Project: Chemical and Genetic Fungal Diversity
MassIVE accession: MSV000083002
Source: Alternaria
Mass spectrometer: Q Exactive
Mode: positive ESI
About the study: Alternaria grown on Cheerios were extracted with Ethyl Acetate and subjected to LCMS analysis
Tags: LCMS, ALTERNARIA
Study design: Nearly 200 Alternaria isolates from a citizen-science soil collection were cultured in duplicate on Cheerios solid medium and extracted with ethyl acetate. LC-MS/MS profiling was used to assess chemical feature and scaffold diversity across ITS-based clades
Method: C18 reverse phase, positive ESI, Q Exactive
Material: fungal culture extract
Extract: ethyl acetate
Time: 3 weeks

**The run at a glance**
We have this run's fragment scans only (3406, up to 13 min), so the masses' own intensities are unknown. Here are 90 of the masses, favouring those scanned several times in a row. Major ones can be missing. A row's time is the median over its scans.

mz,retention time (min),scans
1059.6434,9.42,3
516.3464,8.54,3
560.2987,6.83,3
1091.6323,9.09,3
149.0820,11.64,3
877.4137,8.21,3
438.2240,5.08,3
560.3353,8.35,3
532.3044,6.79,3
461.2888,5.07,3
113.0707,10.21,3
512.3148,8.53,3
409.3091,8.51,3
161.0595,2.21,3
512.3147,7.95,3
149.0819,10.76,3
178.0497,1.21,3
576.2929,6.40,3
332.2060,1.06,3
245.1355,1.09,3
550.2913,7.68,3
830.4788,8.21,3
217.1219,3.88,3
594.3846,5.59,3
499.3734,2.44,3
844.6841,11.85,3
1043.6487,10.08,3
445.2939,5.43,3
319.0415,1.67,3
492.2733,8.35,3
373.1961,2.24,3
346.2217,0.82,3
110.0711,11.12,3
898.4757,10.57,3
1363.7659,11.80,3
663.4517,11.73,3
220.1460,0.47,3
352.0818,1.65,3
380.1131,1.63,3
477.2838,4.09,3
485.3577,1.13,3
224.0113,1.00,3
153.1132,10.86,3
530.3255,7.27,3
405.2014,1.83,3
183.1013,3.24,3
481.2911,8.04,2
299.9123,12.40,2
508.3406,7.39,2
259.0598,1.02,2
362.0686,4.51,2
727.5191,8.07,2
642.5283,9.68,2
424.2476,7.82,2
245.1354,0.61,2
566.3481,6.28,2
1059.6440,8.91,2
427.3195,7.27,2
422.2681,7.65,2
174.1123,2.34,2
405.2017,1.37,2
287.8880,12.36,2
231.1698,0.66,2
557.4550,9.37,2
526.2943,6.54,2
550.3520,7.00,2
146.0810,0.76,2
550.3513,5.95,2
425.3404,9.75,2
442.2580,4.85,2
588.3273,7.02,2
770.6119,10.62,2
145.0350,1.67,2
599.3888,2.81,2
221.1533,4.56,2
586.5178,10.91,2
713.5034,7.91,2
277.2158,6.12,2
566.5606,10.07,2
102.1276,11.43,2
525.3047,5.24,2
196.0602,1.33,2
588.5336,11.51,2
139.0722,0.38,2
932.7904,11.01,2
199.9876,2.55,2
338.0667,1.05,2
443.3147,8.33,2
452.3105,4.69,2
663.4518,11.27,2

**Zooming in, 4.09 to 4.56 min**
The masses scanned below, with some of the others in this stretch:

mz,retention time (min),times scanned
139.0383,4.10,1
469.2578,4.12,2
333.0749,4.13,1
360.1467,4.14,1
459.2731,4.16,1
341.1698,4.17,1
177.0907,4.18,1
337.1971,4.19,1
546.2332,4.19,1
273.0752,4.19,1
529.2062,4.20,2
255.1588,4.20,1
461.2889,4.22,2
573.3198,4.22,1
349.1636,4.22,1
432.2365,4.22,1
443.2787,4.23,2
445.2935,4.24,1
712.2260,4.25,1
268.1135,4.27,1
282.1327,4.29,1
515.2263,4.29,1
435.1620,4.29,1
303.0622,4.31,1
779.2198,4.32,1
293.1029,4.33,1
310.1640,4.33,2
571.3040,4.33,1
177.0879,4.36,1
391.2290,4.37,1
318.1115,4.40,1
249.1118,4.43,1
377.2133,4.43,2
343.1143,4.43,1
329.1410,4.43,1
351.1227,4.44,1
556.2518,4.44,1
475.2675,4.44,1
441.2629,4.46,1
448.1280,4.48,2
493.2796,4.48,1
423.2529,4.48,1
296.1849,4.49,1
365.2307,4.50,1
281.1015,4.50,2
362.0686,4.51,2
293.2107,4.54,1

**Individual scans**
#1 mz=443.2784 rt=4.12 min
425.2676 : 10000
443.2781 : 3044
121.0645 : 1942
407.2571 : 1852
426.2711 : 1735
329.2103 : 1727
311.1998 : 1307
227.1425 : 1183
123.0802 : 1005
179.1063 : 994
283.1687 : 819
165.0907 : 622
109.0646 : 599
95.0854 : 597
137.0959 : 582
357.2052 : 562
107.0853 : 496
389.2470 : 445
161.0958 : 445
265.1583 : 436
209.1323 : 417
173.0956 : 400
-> Ion formula C27H39O5+; adduct and structure open. Estimated probability 1.00.
Peaks: 95.0854 C7H11+; 107.0853 C8H11+; 109.0646 C7H9O+; 121.0645 C8H9O+; 123.0802 C8H11O+; 137.0959 C9H13O+; 161.0958 C11H13O+; 165.0907 C10H13O2+; 173.0956 C12H13O+; 179.1063 C11H15O2+; 209.1323 C16H17+; 227.1425 C16H19O+; 265.1583 C19H21O+; 283.1687 C19H23O2+; 311.1998 C21H27O2+; 329.2103 C21H29O3+; 357.2052 C22H29O4+; 389.2470 C27H33O2+; 407.2571 C27H35O3+; 425.2676 C27H37O4+; 443.2781 C27H39O5+ precursor

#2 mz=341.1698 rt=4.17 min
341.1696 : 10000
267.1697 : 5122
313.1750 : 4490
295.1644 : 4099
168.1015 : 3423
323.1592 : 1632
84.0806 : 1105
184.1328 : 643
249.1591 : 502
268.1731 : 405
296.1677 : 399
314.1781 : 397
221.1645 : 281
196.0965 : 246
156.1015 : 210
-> C16H25N2O6+; most likely C16H24N2O6 as [M+H]+. No structure assigned. Estimated probability 0.87.
Peaks: 84.0806 C5H10N+; 156.1015 C8H14NO2+; 168.1015 C9H14NO2+; 184.1328 C10H18NO2+; 196.0965 C10H14NO3+; 221.1645 C13H21N2O+; 249.1591 C14H21N2O2+; 267.1697 C14H23N2O3+; 295.1644 C15H23N2O4+; 313.1750 C15H25N2O5+; 323.1592 C16H23N2O5+; 341.1696 C16H25N2O6+ precursor

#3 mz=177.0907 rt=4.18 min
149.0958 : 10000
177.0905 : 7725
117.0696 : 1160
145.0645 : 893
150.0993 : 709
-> Ion formula C11H13O2+; adduct and structure open. Estimated probability 1.00.
Peaks: 117.0696 C9H9+; 145.0645 C10H9O+; 149.0958 C10H13O+; 177.0905 C11H13O2+ precursor

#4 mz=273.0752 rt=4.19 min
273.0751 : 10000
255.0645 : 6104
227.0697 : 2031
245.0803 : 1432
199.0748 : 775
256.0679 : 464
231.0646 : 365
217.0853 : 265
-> Ion formula C15H13O5+; adduct and structure open. Estimated probability 1.00.
Peaks: 199.0748 C13H11O2+; 217.0853 C13H13O3+; 227.0697 C14H11O3+; 231.0646 C13H11O4+; 245.0803 C14H13O4+; 255.0645 C15H11O4+; 273.0751 C15H13O5+ precursor

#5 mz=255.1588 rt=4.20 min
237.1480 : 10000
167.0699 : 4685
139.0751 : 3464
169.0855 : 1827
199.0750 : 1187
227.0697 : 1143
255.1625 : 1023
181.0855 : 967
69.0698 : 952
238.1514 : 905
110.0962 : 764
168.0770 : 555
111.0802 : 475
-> C14H23O4+; most likely C14H22O4 as [M+H]+. No structure assigned. Estimated probability 0.97.
Peaks: 69.0698 C5H9+; 111.0802 C7H11O+; 139.0751 C8H11O2+; 167.0699 C9H11O3+; 169.0855 C9H13O3+; 181.0855 C10H13O3+; 237.1480 C14H21O3+
Chance of each structure for C14H22O4 [M+H]+: 0.16 Nipyrone C, CCC(C)(O)CC(C)c1cc(OC)c(C)c(=O)o1; 0.84 not listed

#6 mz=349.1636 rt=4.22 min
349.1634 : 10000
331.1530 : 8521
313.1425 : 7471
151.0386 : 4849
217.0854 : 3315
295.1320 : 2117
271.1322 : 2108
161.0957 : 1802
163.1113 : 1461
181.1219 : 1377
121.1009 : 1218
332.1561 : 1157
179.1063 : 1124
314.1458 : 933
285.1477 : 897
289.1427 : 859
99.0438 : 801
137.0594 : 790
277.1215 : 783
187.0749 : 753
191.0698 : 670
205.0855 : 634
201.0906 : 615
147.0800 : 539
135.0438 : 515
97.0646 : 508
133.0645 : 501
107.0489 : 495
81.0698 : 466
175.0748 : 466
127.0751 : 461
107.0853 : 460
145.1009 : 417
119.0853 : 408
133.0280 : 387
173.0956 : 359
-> C19H25O6+; most likely C19H24O6 as [M+H]+. No structure assigned. Estimated probability 0.80.
Peaks: 81.0698 C6H9+; 97.0646 C6H9O+; 99.0438 C5H7O2+; 107.0489 C7H7O+; 107.0853 C8H11+; 119.0853 C9H11+; 127.0751 C7H11O2+; 133.0280 C8H5O2+; 133.0645 C9H9O+; 135.0438 C8H7O2+; 137.0594 C8H9O2+; 145.1009 C11H13+; 147.0800 C10H11O+; 151.0386 C8H7O3+; 161.0957 C11H13O+; 163.1113 C11H15O+; 173.0956 C12H13O+; 175.0748 C11H11O2+; 179.1063 C11H15O2+; 181.1219 C11H17O2+; 187.0749 C12H11O2+; 191.0698 C11H11O3+; 201.0906 C13H13O2+; 205.0855 C12H13O3+; 217.0854 C13H13O3+; 271.1322 C17H19O3+; 277.1215 C19H17O2+; 285.1477 C18H21O3+; 289.1427 C17H21O4+; 295.1320 C19H19O3+; 313.1425 C19H21O4+; 331.1530 C19H23O5+; 349.1634 C19H25O6+ precursor

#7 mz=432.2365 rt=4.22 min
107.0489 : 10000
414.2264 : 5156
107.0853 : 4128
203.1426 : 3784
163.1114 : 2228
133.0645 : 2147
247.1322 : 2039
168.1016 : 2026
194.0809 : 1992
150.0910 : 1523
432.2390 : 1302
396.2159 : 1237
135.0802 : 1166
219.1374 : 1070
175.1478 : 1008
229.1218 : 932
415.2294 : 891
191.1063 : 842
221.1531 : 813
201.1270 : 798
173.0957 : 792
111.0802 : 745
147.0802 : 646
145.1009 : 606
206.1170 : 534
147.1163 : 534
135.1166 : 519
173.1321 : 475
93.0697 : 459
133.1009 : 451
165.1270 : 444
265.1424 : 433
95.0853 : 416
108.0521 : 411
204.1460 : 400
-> C24H34NO6+; most likely C24H33NO6 as [M+H]+. No structure assigned. Estimated probability 0.82.
Peaks: 93.0697 C7H9+; 95.0853 C7H11+; 107.0489 C7H7O+; 107.0853 C8H11+; 111.0802 C7H11O+; 133.0645 C9H9O+; 133.1009 C10H13+; 135.0802 C9H11O+; 135.1166 C10H15+; 145.1009 C11H13+; 147.0802 C10H11O+; 147.1163 C11H15+; 150.0910 C9H12NO+; 163.1114 C11H15O+; 165.1270 C11H17O+; 168.1016 C9H14NO2+; 173.0957 C12H13O+; 173.1321 C13H17+; 175.1478 C13H19+; 191.1063 C12H15O2+; 194.0809 C10H12NO3+; 201.1270 C14H17O+; 203.1426 C14H19O+; 206.1170 C12H16NO2+; 219.1374 C14H19O2+; 221.1531 C14H21O2+; 229.1218 C15H17O2+; 247.1322 C15H19O3+; 265.1424 C15H21O4+; 396.2159 C24H30NO4+; 414.2264 C24H32NO5+; 432.2390 C24H34NO6+ precursor

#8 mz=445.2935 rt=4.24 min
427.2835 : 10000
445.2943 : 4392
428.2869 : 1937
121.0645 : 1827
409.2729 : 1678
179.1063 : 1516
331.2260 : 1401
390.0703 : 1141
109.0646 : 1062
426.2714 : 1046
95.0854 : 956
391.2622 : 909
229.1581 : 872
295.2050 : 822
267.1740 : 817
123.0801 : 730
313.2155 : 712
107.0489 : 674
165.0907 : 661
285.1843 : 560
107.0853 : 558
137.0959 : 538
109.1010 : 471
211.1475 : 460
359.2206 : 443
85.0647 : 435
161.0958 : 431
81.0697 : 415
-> Level 3: related to the [M+H]+ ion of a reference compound, C=C1CCC2(OC1)OC1CC3C4CC=C5CC(O)CC(OC6OCC(O)C(O)C6O)C5(C)C4CCC3(C)C1(O)C2C, with -C5H8O4 (-132.0423 Da). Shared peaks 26, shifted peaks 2. So [M+H]+ of C27H40O5. Treat the relationship as a lead only.
Peaks: 81.0697 C6H9+; 95.0854 C7H11+; 107.0853 C8H11+; 109.0646 C7H9O+; 109.1010 C8H13+; 121.0645 C8H9O+; 123.0801 C8H11O+; 137.0959 C9H13O+; 161.0958 C11H13O+; 165.0907 C10H13O2+; 179.1063 C11H15O2+; 211.1475 C16H19+; 229.1581 C16H21O+; 267.1740 C19H23O+; 285.1843 C19H25O2+; 391.2622 C27H35O2+; 409.2729 C27H37O3+; 427.2835 C27H39O4+; 445.2943 C27H41O5+ precursor

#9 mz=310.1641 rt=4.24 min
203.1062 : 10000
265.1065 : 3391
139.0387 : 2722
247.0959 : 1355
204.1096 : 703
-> C16H24NO5+; most likely C16H20O5 as [M+NH4]+. No structure assigned. Estimated probability 0.86.
Peaks: 139.0387 C7H7O3+; 203.1062 C13H15O2+; 247.0959 C14H15O4+; 265.1065 C14H17O5+

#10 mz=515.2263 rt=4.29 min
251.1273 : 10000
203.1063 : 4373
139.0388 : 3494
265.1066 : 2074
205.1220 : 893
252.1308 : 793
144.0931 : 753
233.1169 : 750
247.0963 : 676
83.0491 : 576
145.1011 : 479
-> Ion formula C28H35O9+; adduct and structure open. Estimated probability 0.93.
Peaks: 83.0491 C5H7O+; 139.0388 C7H7O3+; 145.1011 C11H13+; 203.1063 C13H15O2+; 205.1220 C13H17O2+; 233.1169 C14H17O3+; 247.0963 C14H15O4+; 251.1273 C14H19O4+; 265.1066 C14H17O5+

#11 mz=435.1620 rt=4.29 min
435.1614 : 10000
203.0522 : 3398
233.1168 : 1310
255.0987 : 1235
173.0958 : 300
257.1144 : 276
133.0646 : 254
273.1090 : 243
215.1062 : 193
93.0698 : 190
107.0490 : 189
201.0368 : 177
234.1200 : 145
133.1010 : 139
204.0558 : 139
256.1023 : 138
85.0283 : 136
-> C20H28NaO9+; most likely C20H28O9 as [M+Na]+. No structure assigned. Estimated probability 0.99.
Peaks: 85.0283 C4H5O2+; 93.0698 C7H9+; 107.0490 C7H7O+; 133.0646 C9H9O+; 133.1010 C10H13+; 173.0958 C12H13O+; 201.0368 C6H10NaO6+; 203.0522 C6H12NaO6+; 215.1062 C14H15O2+; 233.1168 C14H17O3+; 255.0987 C14H16NaO3+; 257.1144 C14H18NaO3+; 273.1090 C14H18NaO4+; 435.1614 C20H28NaO9+ precursor

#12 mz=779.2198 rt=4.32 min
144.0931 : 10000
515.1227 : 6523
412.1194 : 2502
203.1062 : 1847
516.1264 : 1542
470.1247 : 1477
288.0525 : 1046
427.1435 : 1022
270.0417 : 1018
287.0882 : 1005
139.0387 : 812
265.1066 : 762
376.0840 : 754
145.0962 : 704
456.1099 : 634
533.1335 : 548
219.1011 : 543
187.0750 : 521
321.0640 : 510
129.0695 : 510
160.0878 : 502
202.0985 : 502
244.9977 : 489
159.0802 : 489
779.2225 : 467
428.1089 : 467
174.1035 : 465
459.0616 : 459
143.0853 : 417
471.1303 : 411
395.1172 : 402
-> Low-mass fragments fit 139.0387 C7H7O3+, 129.0695 C10H9+.

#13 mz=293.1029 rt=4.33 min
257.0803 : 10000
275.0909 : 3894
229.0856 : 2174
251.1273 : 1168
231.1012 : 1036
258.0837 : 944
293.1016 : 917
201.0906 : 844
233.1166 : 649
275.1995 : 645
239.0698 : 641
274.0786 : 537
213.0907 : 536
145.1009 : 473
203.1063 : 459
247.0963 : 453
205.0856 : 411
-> [M+H]+ of C15H16O6, probably Altenuene, COc1cc(O)c2c(c1)C1=CC(O)C(O)CC1(C)OC2=O. Estimated probability 0.90.
Peaks: 145.1009 C11H13+; 201.0906 C13H13O2+; 203.1063 C13H15O2+; 205.0856 C12H13O3+; 213.0907 C14H13O2+; 229.0856 C14H13O3+; 231.1012 C14H15O3+; 239.0698 C15H11O3+; 247.0963 C14H15O4+; 257.0803 C15H13O4+; 275.0909 C15H15O5+; 293.1016 C15H17O6+ precursor
Chance of each structure for C15H16O6 [M+H]+: 0.90 Altenuene, COc1cc(O)c2c(c1)C1=CC(O)C(O)CC1(C)OC2=O; 0.10 not listed

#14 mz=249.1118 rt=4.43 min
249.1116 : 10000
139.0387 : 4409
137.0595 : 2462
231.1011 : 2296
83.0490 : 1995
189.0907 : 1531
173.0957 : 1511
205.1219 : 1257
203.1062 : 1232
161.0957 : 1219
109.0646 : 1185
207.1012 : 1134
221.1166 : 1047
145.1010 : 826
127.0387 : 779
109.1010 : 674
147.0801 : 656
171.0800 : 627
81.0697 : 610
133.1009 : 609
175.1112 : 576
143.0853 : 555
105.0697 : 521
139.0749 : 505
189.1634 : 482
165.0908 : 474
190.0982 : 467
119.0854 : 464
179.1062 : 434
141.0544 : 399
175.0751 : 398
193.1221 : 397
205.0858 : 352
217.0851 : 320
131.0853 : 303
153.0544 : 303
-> Ion formula C14H17O4+; adduct and structure open. Estimated probability 1.00.
Peaks: 81.0697 C6H9+; 83.0490 C5H7O+; 105.0697 C8H9+; 109.0646 C7H9O+; 109.1010 C8H13+; 119.0854 C9H11+; 127.0387 C6H7O3+; 131.0853 C10H11+; 133.1009 C10H13+; 137.0595 C8H9O2+; 139.0387 C7H7O3+; 139.0749 C8H11O2+; 141.0544 C7H9O3+; 143.0853 C11H11+; 145.1010 C11H13+; 147.0801 C10H11O+; 153.0544 C8H9O3+; 161.0957 C11H13O+; 165.0908 C10H13O2+; 171.0800 C12H11O+; 173.0957 C12H13O+; 175.0751 C11H11O2+; 175.1112 C12H15O+; 179.1062 C11H15O2+; 189.0907 C12H13O2+; 190.0982 C12H14O2+•; 193.1221 C12H17O2+; 203.1062 C13H15O2+; 205.0858 C12H13O3+; 205.1219 C13H17O2+; 207.1012 C12H15O3+; 217.0851 C13H13O3+; 221.1166 C13H17O3+; 231.1011 C14H15O3+; 249.1116 C14H17O4+ precursor

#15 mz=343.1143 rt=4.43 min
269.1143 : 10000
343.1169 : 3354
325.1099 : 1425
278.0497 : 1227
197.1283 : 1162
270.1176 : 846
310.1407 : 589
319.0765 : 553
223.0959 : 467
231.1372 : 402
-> Ion formula probably C17H20NaO6+. Estimated probability 0.85.
Peaks: 223.0959 C12H15O4+; 231.1372 C15H19O2+; 269.1143 C15H18NaO3+; 343.1169 C17H20NaO6+ precursor

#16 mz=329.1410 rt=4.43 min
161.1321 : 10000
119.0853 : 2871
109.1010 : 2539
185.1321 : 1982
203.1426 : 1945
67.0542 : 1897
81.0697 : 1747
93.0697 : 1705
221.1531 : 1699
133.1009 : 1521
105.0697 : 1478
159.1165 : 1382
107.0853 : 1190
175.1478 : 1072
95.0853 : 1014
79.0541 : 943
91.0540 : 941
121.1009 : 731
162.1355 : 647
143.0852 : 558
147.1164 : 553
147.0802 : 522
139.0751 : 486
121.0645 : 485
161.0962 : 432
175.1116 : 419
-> Formula candidates: C16H25O5S+, score 0.72; C19H22ClN2O+, score 0.28. Under C16H25O5S+: assigned ions: 221.1531 C14H21O2+, 203.1426 C14H19O+, 185.1321 C14H17+, 175.1478 C13H19+, 175.1116 C12H15O+, 161.1321 C12H17+, 161.0962 C11H13O+, 159.1165 C12H15+, 147.1164 C11H15+, 147.0802 C10H11O+, 143.0852 C11H11+, 139.0751 C8H11O2+, 133.1009 C10H13+, 121.0645 C8H9O+, 119.0853 C9H11+, 109.1010 C8H13+, 107.0853 C8H11+, 105.0697 C8H9+, 95.0853 C7H11+, 93.0697 C7H9+, 91.0540 C7H7+, 81.0697 C6H9+, 79.0541 C6H7+, 67.0542 C5H7+.

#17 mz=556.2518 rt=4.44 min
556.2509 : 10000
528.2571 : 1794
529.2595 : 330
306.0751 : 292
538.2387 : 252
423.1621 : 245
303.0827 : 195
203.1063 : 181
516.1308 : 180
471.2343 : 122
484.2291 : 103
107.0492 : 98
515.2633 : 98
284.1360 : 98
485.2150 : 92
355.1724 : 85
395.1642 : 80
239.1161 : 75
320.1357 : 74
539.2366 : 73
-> C29H35N5NaO5+; most likely C29H35N5O5 as [M+Na]+. No structure assigned. Estimated probability 0.95. Class: Carboxylic acids and derivatives.
Peaks: 107.0492 C7H7O+; 203.1063 C13H15O2+; 284.1360 C14H19N3NaO2+; 303.0827 C12H14N3NaO5+•; 355.1724 C17H24N4NaO3+; 423.1621 C20H24N4NaO5+; 471.2343 C26H32N4NaO3+; 484.2291 C26H31N5NaO3+; 485.2150 C26H30N4NaO4+; 528.2571 C28H35N5NaO4+; 556.2509 C29H35N5NaO5+ precursor

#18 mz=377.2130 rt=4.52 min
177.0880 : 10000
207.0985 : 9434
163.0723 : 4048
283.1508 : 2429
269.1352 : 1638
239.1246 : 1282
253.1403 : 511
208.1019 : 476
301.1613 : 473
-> C14H28N6O6, [M+H]+, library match (level 2). SMILES COCN(CO)c1nc(N(COC)COC)nc(N(COC)COC)n1.
Peaks: 163.0723 C6H7N6+; 177.0880 C7H9N6+; 207.0985 C8H11N6O+; 283.1508 C11H19N6O3+; 301.1613 C11H21N6O4+

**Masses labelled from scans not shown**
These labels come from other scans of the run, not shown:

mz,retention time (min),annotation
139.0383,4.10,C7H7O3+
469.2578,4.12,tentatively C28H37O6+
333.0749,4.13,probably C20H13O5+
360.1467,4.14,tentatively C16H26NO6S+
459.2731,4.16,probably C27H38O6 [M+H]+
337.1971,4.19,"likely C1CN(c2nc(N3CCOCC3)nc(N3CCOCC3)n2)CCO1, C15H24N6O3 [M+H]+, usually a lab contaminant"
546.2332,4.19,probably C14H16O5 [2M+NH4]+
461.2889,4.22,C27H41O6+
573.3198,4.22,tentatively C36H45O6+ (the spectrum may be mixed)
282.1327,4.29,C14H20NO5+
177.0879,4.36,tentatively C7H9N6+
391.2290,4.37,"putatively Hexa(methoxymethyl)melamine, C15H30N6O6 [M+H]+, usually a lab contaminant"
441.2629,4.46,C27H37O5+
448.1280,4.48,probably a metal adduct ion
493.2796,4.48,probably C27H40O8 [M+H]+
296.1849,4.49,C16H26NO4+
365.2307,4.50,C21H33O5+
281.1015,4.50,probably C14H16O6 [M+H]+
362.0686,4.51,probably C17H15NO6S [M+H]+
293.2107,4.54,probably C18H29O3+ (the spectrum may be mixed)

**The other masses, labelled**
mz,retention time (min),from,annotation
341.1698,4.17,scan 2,probably C16H24N2O6 [M+H]+
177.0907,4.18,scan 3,C11H13O2+
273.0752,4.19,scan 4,C15H13O5+
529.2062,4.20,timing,probably [2M+H]+ of the molecule that gives 546.2332 (C14H16O5)
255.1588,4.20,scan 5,probably C14H22O4 [M+H]+
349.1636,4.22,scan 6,probably C19H24O6 [M+H]+
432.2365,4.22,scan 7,probably C24H33NO6 [M+H]+
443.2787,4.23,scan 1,C27H39O5+
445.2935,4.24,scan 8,probably C27H40O5 [M+H]+
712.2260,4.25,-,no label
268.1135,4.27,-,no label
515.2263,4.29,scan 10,C28H35O9+
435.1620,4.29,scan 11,probably C20H28O9 [M+Na]+
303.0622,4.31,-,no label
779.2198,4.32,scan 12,no label
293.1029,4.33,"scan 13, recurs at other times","likely Altenuene, C15H16O6 [M+H]+ (perhaps background, or a peak's tail)"
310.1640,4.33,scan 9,probably C16H20O5 [M+NH4]+
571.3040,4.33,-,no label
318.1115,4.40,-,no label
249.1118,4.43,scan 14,C14H17O4+
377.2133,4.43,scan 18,"putatively COCN(CO)c1nc(N(COC)COC)nc(N(COC)COC)n1, C14H28N6O6 [M+H]+, usually a lab contaminant"
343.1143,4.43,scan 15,tentatively C17H20NaO6+
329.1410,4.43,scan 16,no label
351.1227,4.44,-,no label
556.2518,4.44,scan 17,probably C29H35N5O5 [M+Na]+
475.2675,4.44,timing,probably [M+H-H2O]+ of the molecule that gives 493.2796 (C27H40O8)
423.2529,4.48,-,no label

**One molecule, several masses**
- At 4.19 min, 2 masses probably come from one molecule, C14H16O5: 546.2332 [2M+NH4]+ and 529.2062 [2M+H]+.
- At 4.48 min, 2 masses probably come from one molecule, C27H40O8: 493.2796 [M+H]+ and 475.2675 [M+H-H2O]+.